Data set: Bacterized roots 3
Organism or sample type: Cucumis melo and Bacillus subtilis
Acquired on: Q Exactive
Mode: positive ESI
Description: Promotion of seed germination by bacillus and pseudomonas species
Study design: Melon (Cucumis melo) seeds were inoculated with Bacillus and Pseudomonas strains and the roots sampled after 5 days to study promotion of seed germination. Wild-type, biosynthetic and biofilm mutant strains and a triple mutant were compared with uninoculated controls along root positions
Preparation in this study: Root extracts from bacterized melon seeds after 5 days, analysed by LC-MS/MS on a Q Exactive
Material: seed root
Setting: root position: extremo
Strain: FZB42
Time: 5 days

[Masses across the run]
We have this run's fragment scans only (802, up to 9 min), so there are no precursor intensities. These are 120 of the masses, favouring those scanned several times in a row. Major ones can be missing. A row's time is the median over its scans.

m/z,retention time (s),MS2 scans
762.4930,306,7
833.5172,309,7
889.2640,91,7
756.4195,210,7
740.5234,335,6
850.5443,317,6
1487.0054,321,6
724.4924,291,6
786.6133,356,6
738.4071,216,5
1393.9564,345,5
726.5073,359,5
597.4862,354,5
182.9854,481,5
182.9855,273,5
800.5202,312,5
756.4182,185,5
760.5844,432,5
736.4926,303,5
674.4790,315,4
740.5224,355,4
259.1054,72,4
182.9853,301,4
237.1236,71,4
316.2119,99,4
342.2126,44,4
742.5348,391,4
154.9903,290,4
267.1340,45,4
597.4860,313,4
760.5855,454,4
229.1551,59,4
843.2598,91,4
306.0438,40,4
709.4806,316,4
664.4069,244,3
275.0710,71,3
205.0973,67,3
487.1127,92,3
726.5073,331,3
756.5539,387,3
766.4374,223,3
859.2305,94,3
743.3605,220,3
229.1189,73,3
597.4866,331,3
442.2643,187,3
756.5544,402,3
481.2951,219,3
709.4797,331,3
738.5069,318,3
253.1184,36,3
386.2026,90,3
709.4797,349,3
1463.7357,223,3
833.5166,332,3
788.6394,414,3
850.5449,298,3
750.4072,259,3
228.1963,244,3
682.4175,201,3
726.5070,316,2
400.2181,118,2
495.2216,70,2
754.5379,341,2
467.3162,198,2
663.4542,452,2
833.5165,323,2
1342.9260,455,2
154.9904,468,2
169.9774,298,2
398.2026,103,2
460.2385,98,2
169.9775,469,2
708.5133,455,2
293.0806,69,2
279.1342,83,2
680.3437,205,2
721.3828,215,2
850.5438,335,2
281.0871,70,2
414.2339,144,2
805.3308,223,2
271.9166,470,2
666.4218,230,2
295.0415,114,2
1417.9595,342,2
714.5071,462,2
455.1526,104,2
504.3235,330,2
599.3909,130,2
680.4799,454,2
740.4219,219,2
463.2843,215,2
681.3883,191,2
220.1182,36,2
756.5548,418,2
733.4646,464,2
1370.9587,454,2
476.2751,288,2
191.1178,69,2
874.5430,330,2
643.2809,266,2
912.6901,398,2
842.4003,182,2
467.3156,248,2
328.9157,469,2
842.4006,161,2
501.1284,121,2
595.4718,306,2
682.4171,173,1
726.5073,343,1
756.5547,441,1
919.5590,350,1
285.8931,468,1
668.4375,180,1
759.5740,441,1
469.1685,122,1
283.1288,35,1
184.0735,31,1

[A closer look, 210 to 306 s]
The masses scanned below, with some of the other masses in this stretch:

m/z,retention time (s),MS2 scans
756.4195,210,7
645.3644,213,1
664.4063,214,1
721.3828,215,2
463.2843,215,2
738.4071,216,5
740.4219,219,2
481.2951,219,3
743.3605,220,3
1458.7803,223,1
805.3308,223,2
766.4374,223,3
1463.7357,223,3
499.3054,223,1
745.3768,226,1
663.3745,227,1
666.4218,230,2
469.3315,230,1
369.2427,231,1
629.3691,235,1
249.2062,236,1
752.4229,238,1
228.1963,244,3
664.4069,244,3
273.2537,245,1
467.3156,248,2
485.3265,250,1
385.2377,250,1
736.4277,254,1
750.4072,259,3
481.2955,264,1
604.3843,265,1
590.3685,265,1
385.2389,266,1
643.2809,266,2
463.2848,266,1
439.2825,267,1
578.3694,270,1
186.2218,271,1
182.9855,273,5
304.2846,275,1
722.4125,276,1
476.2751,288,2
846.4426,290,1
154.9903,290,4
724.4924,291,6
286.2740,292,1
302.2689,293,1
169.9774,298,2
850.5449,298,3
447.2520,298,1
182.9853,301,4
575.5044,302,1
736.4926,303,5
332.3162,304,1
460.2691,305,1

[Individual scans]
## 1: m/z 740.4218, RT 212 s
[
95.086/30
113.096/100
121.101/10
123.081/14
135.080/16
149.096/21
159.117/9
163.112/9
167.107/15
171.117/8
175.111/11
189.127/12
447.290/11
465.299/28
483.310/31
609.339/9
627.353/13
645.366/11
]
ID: [M+NH4]+ of C38H58O13; probably Arvenin II, CC(=O)OC(C)(C)CCC(=O)C(C)(O)C1C(O)CC2(C)C3CC=C4C(CC(OC5OC(CO)C(O)C(O)C5O)C(=O)C4(C)C)C3(C)C(=O)CC12C or a near isomer. Likely class: Steroids and steroid derivatives.
Peak formulas, by exact mass: 645.366: C36H53O10+ | 627.353: C36H51O9+ | 609.339: C36H49O8+ | 483.310: C30H43O5+ | 189.127: C13H17O+ | 175.111: C12H15O+ | 171.117: C13H15+ | 167.107: C10H15O2+ | 163.112: C11H15O+ | 159.117: C12H15+ | 149.096: C10H13O+ | 135.080: C9H11O+ | 123.081: C8H11O+ | 121.101: C9H13+ | 113.096: C7H13O+ | 95.086: C7H11+
Ranked candidates for C38H58O13 [M+NH4]+: Arvenin II, CC(=O)OC(C)(C)CCC(=O)C(C)(O)C1C(O)CC2(C)C3CC=C4C(CC(OC5OC(CO)C(O)C(O)C5O)C(=O)C4(C)C)C3(C)C(=O)CC12C: 13% | not listed: 87%

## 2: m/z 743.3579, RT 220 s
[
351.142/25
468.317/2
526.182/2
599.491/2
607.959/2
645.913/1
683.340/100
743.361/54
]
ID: [M+Na]+ of C38H56O13; probably Cucurbitacin B 2-O-beta-D-glucoside, CC(=O)OC(C)(C)C=CC(=O)C(C)(O)C1C(O)CC2(C)C3CC=C4C(CC(OC5OC(CO)C(O)C(O)C5O)C(=O)C4(C)C)C3(C)C(=O)CC12C or a near isomer. Likely class: Steroids and steroid derivatives. A better scan would help confirm this.
Peak formulas, by exact mass: 743.361: C38H56NaO13+ (precursor) | 683.340: C36H52NaO11+ (loss of C2H4O2) | 351.142: C16H24NaO7+
Ranked candidates for C38H56O13 [M+Na]+: Cucurbitacin B 2-O-beta-D-glucoside, CC(=O)OC(C)(C)C=CC(=O)C(C)(O)C1C(O)CC2(C)C3CC=C4C(CC(OC5OC(CO)C(O)C(O)C5O)C(=O)C4(C)C)C3(C)C(=O)CC12C: 44% | CC(=O)OC(C)(C)C=CC(=O)C(C)(O)C1C(OC2OC(CO)C(O)C(O)C2O)CC2(C)C3CC=C4C(CC(O)C(=O)C4(C)C)C3(C)C(=O)CC12C: 5% | CC(=O)OC(C)(C)C=CC(=O)C(C)(O)C1C(O)CC2(C)C3CC=C4C(CC5OC6OC(CO)C(O)C(O)C6OC5(O)C4(C)C)C3(C)C(=O)CC12C: 4% | not listed: 47%

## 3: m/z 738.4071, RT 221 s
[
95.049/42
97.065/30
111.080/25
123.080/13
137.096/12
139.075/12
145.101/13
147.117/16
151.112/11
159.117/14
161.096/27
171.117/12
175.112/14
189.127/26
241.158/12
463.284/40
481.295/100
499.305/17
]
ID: Appears at about the same time as scan 2, and the two masses fit one molecule, C38H56O13, as [M+Na]+ there and [M+NH4]+ here. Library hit: Cucurbitacin B 2-O-beta-D-glucoside; C38H56O13; [M+NH4]+; CC(=O)OC(C)(C)C=CC(=O)C(C)(O)C1C(O)CC2(C)C3CC=C4C(CC(OC5OC(CO)C(O)C(O)C5O)C(=O)C4(C)C)C3(C)C(=O)CC12C. Isomers are not excluded. Compound class: Lipids and lipid-like molecules / Steroids and steroid derivatives.
Peak formulas, by exact mass: 481.295: C30H41O5+ | 241.158: C17H21O+ | 189.127: C13H17O+ | 175.112: C12H15O+ | 171.117: C13H15+ | 161.096: C11H13O+ | 159.117: C12H15+ | 151.112: C10H15O+ | 147.117: C11H15+ | 145.101: C11H13+ | 139.075: C8H11O2+ | 137.096: C9H13O+ | 123.080: C8H11O+ | 111.080: C7H11O+ | 97.065: C6H9O+ | 95.049: C6H7O+

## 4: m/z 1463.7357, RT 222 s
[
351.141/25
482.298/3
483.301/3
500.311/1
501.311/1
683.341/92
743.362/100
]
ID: Elutes with scan 2, and the two masses fit one molecule, C38H56O13, as [M+Na]+ there and [2M+Na]+ here. That would make the ion C76H112NaO26+.

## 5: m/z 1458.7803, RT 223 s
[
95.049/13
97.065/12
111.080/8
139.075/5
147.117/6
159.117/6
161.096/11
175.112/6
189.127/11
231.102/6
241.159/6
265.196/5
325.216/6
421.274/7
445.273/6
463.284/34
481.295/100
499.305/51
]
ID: Tentatively Cucurbitacin B 2-O-beta-D-glucoside, CC(=O)OC(C)(C)C=CC(=O)C(C)(O)C1C(O)CC2(C)C3CC=C4C(CC(OC5OC(CO)C(O)C(O)C5O)C(=O)C4(C)C)C3(C)C(=O)CC12C or a related isomer (C38H56O13, [2M+NH4]+). Likely class: Steroids and steroid derivatives. This ion alone may not settle the call.
Peak formulas, by exact mass: 499.305: C30H43O6+ | 481.295: C30H41O5+ | 463.284: C30H39O4+ | 445.273: C30H37O3+ | 421.274: C28H37O3+ | 325.216: C22H29O2+ | 265.196: C20H25+ | 241.159: C17H21O+ | 231.102: C14H15O3+ | 189.127: C13H17O+ | 175.112: C12H15O+ | 161.096: C11H13O+ | 159.117: C12H15+ | 147.117: C11H15+ | 139.075: C8H11O2+ | 111.080: C7H11O+ | 97.065: C6H9O+ | 95.049: C6H7O+

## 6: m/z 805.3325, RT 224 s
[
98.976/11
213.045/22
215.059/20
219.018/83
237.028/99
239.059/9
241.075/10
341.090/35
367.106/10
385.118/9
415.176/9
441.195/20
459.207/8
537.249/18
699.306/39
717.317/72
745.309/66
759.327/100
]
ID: Mass differences fit CH2O2 to 759.327, C2H4O2 to 745.309. No formula scored well. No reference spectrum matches.

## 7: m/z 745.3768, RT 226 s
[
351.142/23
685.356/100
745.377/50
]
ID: [M+Na]+ of C38H58O13; probably Arvenin II, CC(=O)OC(C)(C)CCC(=O)C(C)(O)C1C(O)CC2(C)C3CC=C4C(CC(OC5OC(CO)C(O)C(O)C5O)C(=O)C4(C)C)C3(C)C(=O)CC12C or a near isomer. Likely class: Steroids and steroid derivatives.
Peak formulas, by exact mass: 745.377: C38H58NaO13+ (precursor) | 685.356: C36H54NaO11+ (loss of C2H4O2) | 351.142: C16H24NaO7+
Ranked candidates for C38H58O13 [M+Na]+: Arvenin II, CC(=O)OC(C)(C)CCC(=O)C(C)(O)C1C(O)CC2(C)C3CC=C4C(CC(OC5OC(CO)C(O)C(O)C5O)C(=O)C4(C)C)C3(C)C(=O)CC12C: 45% | not listed: 55%

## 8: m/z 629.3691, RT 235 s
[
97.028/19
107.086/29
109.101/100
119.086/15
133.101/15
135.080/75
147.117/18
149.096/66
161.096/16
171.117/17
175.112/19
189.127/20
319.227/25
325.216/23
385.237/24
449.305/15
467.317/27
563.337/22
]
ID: Tentative composition C36H53O9+.
Peak formulas, by exact mass: 563.337: C35H47O6+ | 467.317: C30H43O4+ | 449.305: C30H41O3+ | 385.237: C24H33O4+ | 325.216: C22H29O2+ | 319.227: C20H31O3+ | 189.127: C13H17O+ | 175.112: C12H15O+ | 171.117: C13H15+ | 161.096: C11H13O+ | 149.096: C10H13O+ | 147.117: C11H15+ | 135.080: C9H11O+ | 133.101: C10H13+ | 119.086: C9H11+ | 109.101: C8H13+ | 107.086: C8H11+ | 97.028: C5H5O2+

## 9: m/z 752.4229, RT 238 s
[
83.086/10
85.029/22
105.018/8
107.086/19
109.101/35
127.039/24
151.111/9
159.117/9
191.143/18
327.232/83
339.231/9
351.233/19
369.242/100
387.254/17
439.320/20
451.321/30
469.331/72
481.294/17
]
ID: Ion C39H62NO13+, likely [M+NH4]+ of C39H58O13; structure open. Likely class: Steroids and steroid derivatives. A better scan would help confirm this.
Peak formulas, by exact mass: 481.294: C30H41O5+ | 469.331: C30H45O4+ | 451.321: C30H43O3+ | 439.320: C29H43O3+ | 387.254: C24H35O4+ | 369.242: C24H33O3+ | 351.233: C24H31O2+ | 339.231: C23H31O2+ | 327.232: C22H31O2+ | 191.143: C13H19O+ | 159.117: C12H15+ | 151.111: C10H15O+ | 127.039: C6H7O3+ | 109.101: C8H13+ | 107.086: C8H11+ | 105.018: C3H5O4+ | 85.029: C4H5O2+ | 83.086: C6H11+

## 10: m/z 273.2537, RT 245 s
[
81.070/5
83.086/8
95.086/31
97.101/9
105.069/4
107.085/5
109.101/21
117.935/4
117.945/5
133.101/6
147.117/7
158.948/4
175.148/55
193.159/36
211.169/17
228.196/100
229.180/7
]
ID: Mass differences fit C2H7N to 228.196. Fragments with one fitting formula: 109.101 C8H13+, 97.101 C7H13+, 95.086 C7H11+, 83.086 C6H11+, 81.070 C6H9+. Ranked ion formulas (unconfirmed): C15H33N2O2+ 0.20. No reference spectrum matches.

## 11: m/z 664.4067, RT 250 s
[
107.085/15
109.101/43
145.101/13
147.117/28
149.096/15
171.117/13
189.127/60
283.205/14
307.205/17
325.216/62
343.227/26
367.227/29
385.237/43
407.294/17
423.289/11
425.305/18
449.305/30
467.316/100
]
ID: Ion C36H58NO10+, likely [M+NH4]+ of C36H54O10; structure open. Likely class: Steroids and steroid derivatives.
Peak formulas, by exact mass: 467.316: C30H43O4+ | 425.305: C28H41O3+ | 423.289: C28H39O3+ | 407.294: C28H39O2+ | 385.237: C24H33O4+ | 367.227: C24H31O3+ | 343.227: C22H31O3+ | 325.216: C22H29O2+ | 307.205: C22H27O+ | 283.205: C20H27O+ | 189.127: C13H17O+ | 171.117: C13H15+ | 149.096: C10H13O+ | 147.117: C11H15+ | 145.101: C11H13+ | 109.101: C8H13+ | 107.085: C8H11+
Ranked candidates for C36H54O10 [M+NH4]+: CC(C)=CC1CC(C)(O)C2C(CC3(C)C4CC=C5C(CC(OC6OC(CO)C(O)C(O)C6O)C(=O)C5(C)C)C4(C)C(=O)CC23C)O1 (in silico): 12% | not listed: 88%

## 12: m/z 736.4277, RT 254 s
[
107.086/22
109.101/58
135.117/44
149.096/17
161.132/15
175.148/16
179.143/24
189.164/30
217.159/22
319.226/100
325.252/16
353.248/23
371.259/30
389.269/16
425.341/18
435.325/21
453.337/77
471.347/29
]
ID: Ion C39H62NO12+, likely [M+NH4]+ of C39H58O12; structure open.
Peak formulas, by exact mass: 471.347: C30H47O4+ | 453.337: C30H45O3+ | 435.325: C30H43O2+ | 425.341: C29H45O2+ | 389.269: C24H37O4+ | 371.259: C24H35O3+ | 353.248: C24H33O2+ | 325.252: C23H33O+ | 319.226: C20H31O3+ | 217.159: C15H21O+ | 189.164: C14H21+ | 179.143: C12H19O+ | 175.148: C13H19+ | 161.132: C12H17+ | 149.096: C10H13O+ | 135.117: C10H15+ | 109.101: C8H13+ | 107.086: C8H11+

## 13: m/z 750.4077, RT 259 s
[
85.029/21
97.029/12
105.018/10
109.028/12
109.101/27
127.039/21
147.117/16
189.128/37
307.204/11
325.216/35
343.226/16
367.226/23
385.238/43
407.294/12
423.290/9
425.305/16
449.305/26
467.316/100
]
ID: Ion C39H60NO13+, likely [M+NH4]+ of C39H56O13; structure open.
Peak formulas, by exact mass: 467.316: C30H43O4+ | 449.305: C30H41O3+ | 425.305: C28H41O3+ | 423.290: C28H39O3+ | 407.294: C28H39O2+ | 385.238: C24H33O4+ | 367.226: C24H31O3+ | 343.226: C22H31O3+ | 325.216: C22H29O2+ | 307.204: C22H27O+ | 189.128: C13H17O+ | 147.117: C11H15+ | 127.039: C6H7O3+ | 109.101: C8H13+ | 109.028: C6H5O2+ | 105.018: C3H5O4+ | 97.029: C5H5O2+ | 85.029: C4H5O2+
Ranked candidates for C39H56O13 [M+NH4]+: CC(C)=CC1CC(C)(O)C2C(CC3(C)C4CC=C5C(CC(OC6OC(COC(=O)CC(=O)O)C(O)C(O)C6O)C(=O)C5(C)C)C4(C)C(=O)CC23C)O1 (in silico): 17% | not listed: 83%

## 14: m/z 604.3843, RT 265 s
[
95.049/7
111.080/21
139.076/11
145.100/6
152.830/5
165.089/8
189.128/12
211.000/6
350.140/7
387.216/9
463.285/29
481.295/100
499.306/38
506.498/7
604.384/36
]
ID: Ion formula C34H54NO8+; adduct and structure open. Much of the strong signal is not assigned to this ion.

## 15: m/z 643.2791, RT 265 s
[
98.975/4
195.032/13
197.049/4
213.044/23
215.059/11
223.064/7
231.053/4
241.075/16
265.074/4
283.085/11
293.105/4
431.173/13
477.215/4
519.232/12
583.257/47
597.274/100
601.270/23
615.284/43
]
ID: Mass differences fit CO to 615.284, C2H2O to 601.270, CH2O2 to 597.274, C2H4O2 to 583.257. Ranked ion formulas (unconfirmed): C40H39N2O6+ 0.12. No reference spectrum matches.

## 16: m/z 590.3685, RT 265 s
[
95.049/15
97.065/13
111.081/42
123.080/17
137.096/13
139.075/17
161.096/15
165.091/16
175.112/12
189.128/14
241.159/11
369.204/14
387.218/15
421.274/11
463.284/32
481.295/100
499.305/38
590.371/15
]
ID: Tentatively CCC(=O)OC(C)(C)C=CC(=O)C(C)(O)C1C(O)CC2(C)C3CC=C4C(CC(O)C(=O)C4(C)C)C3(C)C(=O)CC12C (C33H48O8, [M+NH4]+). Likely class: Steroids and steroid derivatives.
Peak formulas, by exact mass: 590.371: C33H52NO8+ (precursor) | 499.305: C30H43O6+ (loss of C3H9NO2) | 481.295: C30H41O5+ | 463.284: C30H39O4+ | 387.218: C23H31O5+ | 369.204: C23H29O4+ | 241.159: C17H21O+ | 189.128: C13H17O+ | 175.112: C12H15O+ | 165.091: C10H13O2+ | 161.096: C11H13O+ | 139.075: C8H11O2+ | 137.096: C9H13O+ | 123.080: C8H11O+ | 111.081: C7H11O+ | 97.065: C6H9O+ | 95.049: C6H7O+
Ranked candidates for C33H48O8 [M+NH4]+: CCC(=O)OC(C)(C)C=CC(=O)C(C)(O)C1C(O)CC2(C)C3CC=C4C(CC(O)C(=O)C4(C)C)C3(C)C(=O)CC12C: 62% | not listed: 38%

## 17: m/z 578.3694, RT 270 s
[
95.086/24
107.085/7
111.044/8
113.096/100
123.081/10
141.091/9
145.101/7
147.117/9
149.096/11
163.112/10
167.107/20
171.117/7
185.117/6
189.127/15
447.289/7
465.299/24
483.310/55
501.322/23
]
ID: C32H48O8, [M+NH4]+: Dihydrocucurbitacin b or an isomer (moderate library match). CC(=O)OC(C)(C)CCC(=O)C(C)(O)C1C(O)CC2(C)C3CC=C4C(CC(O)C(=O)C4(C)C)C3(C)C(=O)CC12C. Belongs to Lipids and lipid-like molecules > Steroids and steroid derivatives.
Peak formulas, by exact mass: 501.322: C30H45O6+ (loss of C2H7NO2) | 483.310: C30H43O5+ | 465.299: C30H41O4+ | 447.289: C30H39O3+ | 189.127: C13H17O+ | 185.117: C10H17O3+ | 171.117: C13H15+ | 167.107: C10H15O2+ | 163.112: C11H15O+ | 149.096: C10H13O+ | 147.117: C11H15+ | 145.101: C11H13+ | 141.091: C8H13O2+ | 123.081: C8H11O+ | 113.096: C7H13O+ | 111.044: C6H7O2+ | 107.085: C8H11+ | 95.086: C7H11+

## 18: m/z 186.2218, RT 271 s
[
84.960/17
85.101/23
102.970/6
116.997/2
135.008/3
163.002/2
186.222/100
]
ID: Ion formula C12H28N+; adduct and structure open.

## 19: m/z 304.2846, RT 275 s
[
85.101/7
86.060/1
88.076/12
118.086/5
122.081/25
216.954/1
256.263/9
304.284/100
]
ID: Tentatively N,N-bis(2-hydroxyethyl)tridecan-1-amine oxide, CCCCCCCCCCCCC[N+]([O-])(CCO)CCO or a related isomer (C17H37NO3, [M+H]+). Likely class: Organonitrogen compounds.
Peak formulas, by exact mass: 304.284: C17H38NO3+ (precursor) | 256.263: C16H34NO+ (loss of CH4O2) | 122.081: C4H12NO3+ | 118.086: C5H12NO2+ | 88.076: C4H10NO+ | 86.060: C4H8NO+ | 85.101: C6H13+

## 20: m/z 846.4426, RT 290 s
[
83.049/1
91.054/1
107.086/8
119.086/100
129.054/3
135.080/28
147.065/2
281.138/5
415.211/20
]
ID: Fragments with one fitting formula: 119.086 C9H11+, 107.086 C8H11+. No formula scored well. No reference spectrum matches.

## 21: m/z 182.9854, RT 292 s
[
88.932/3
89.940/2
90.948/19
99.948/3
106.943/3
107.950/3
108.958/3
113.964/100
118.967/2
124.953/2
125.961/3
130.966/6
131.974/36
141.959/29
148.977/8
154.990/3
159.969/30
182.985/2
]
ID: Reads as inorganic or metal-containing ion.

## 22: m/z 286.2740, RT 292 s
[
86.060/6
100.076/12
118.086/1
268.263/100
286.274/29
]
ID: Ion C17H36NO2+, likely [M+H]+ of C17H35NO2; structure open.
Peak formulas, by exact mass: 286.274: C17H36NO2+ (precursor) | 268.263: C17H34NO+ (loss of H2O) | 100.076: C5H10NO+ | 86.060: C4H8NO+

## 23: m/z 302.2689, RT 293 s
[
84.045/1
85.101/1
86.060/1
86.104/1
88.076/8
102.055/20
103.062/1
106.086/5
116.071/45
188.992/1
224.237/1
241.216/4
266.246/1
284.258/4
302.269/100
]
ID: Ion C17H36NO3+, likely [M+H]+ of C17H35NO3; structure open.
Peak formulas, by exact mass: 302.269: C17H36NO3+ (precursor) | 284.258: C17H34NO2+ (loss of H2O) | 241.216: C15H29O2+ (loss of C2H7NO) | 116.071: C5H10NO2+ | 106.086: C4H12NO2+ | 102.055: C4H8NO2+ | 88.076: C4H10NO+
Ranked candidates for C17H35NO3 [M+H]+: CCCCCCCCCCCCCNC(C(=O)O)C(C)O: 16% | N,N-bis(2-hydroxyethyl)tridecanamide, CCCCCCCCCCCCC(=O)N(CCO)CCO: 6% | not listed: 78%

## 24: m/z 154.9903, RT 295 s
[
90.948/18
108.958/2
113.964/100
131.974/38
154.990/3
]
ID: Reads as inorganic or metal-containing ion.

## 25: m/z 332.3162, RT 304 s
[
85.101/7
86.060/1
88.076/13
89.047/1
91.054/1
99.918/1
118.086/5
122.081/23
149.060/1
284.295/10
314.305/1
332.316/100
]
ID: Tentative composition C19H42NO3+.
Peak formulas, by exact mass: 332.316: C19H42NO3+ (precursor) | 314.305: C19H40NO2+ (loss of H2O) | 284.295: C18H38NO+ (loss of CH4O2) | 122.081: C4H12NO3+ | 118.086: C5H12NO2+ | 91.054: C7H7+ | 88.076: C4H10NO+ | 86.060: C4H8NO+ | 85.101: C6H13+

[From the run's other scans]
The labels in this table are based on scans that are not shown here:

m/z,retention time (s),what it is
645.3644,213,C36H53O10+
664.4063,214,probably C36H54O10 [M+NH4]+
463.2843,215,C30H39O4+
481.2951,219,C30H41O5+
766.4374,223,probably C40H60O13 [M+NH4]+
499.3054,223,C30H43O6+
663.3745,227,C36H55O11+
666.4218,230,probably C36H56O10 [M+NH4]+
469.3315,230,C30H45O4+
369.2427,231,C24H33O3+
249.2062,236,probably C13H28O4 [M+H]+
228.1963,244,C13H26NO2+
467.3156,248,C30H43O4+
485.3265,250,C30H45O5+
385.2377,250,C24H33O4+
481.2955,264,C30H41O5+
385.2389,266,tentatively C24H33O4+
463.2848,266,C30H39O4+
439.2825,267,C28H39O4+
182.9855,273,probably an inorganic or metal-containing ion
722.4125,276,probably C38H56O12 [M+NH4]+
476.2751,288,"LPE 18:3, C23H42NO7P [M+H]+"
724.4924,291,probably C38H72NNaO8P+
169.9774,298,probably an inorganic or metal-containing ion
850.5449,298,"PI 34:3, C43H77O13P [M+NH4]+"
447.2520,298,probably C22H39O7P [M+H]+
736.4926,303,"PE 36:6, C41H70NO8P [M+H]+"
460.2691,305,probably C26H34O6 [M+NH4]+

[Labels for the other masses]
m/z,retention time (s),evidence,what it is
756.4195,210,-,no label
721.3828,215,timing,probably [M+H]+ of the molecule that gives 738.4071 (putatively Cucurbitacin B 2-O-beta-D-glucoside or an isomer)
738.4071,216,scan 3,"putatively Cucurbitacin B 2-O-beta-D-glucoside or an isomer, C38H56O13 [M+NH4]+"
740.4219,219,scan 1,"likely Arvenin II or an isomer, C38H58O13 [M+NH4]+"
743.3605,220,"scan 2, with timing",probably [M+Na]+ of the molecule that gives 738.4071 (putatively Cucurbitacin B 2-O-beta-D-glucoside or an isomer)
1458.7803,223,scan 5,"tentatively Cucurbitacin B 2-O-beta-D-glucoside or an isomer, C38H56O13 [2M+NH4]+"
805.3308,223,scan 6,no label
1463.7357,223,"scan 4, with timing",probably [2M+Na]+ of the molecule that gives 1458.7803 (tentatively Cucurbitacin B 2-O-beta-D-glucoside or an isomer)
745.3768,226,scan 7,"likely Arvenin II or an isomer, C38H58O13 [M+Na]+"
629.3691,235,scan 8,tentatively C36H53O9+
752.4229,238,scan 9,probably C39H58O13 [M+NH4]+
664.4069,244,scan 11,probably C36H54O10 [M+NH4]+
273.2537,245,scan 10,no label
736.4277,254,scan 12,probably C39H58O12 [M+NH4]+
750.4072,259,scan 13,probably C39H56O13 [M+NH4]+
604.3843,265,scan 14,probably C34H54NO8+ (the spectrum may be mixed)
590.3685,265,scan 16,"tentatively CCC(=O)OC(C)(C)C=CC(=O)C(C)(O)C1C(O)CC2(C)C3CC=C4C(CC(O)C(=O)C4(C)C)C3(C)C(=O)CC12C, C33H48O8 [M+NH4]+"
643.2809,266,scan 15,no label
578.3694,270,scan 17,"tentatively Dihydrocucurbitacin b or an isomer, C32H48O8 [M+NH4]+"
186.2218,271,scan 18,probably C12H28N+
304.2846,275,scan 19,"tentatively N,N-bis(2-hydroxyethyl)tridecan-1-amine oxide or an isomer, C17H37NO3 [M+H]+, usually a lab contaminant"
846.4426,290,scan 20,no label
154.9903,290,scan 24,probably an inorganic or metal-containing ion
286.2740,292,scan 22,probably C17H35NO2 [M+H]+
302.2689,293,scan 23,probably C17H35NO3 [M+H]+
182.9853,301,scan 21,probably an inorganic or metal-containing ion
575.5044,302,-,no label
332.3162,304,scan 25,tentatively C19H42NO3+

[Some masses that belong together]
- At 216 s, 3 masses probably come from one molecule, putatively Cucurbitacin B 2-O-beta-D-glucoside or an isomer (C38H56O13): 738.4071 [M+NH4]+, 721.3828 [M+H]+ and 743.3605 [M+Na]+.
- At 223 s, 2 masses probably come from one molecule, tentatively Cucurbitacin B 2-O-beta-D-glucoside or an isomer (C38H56O13): 1458.7803 [2M+NH4]+ and 1463.7357 [2M+Na]+.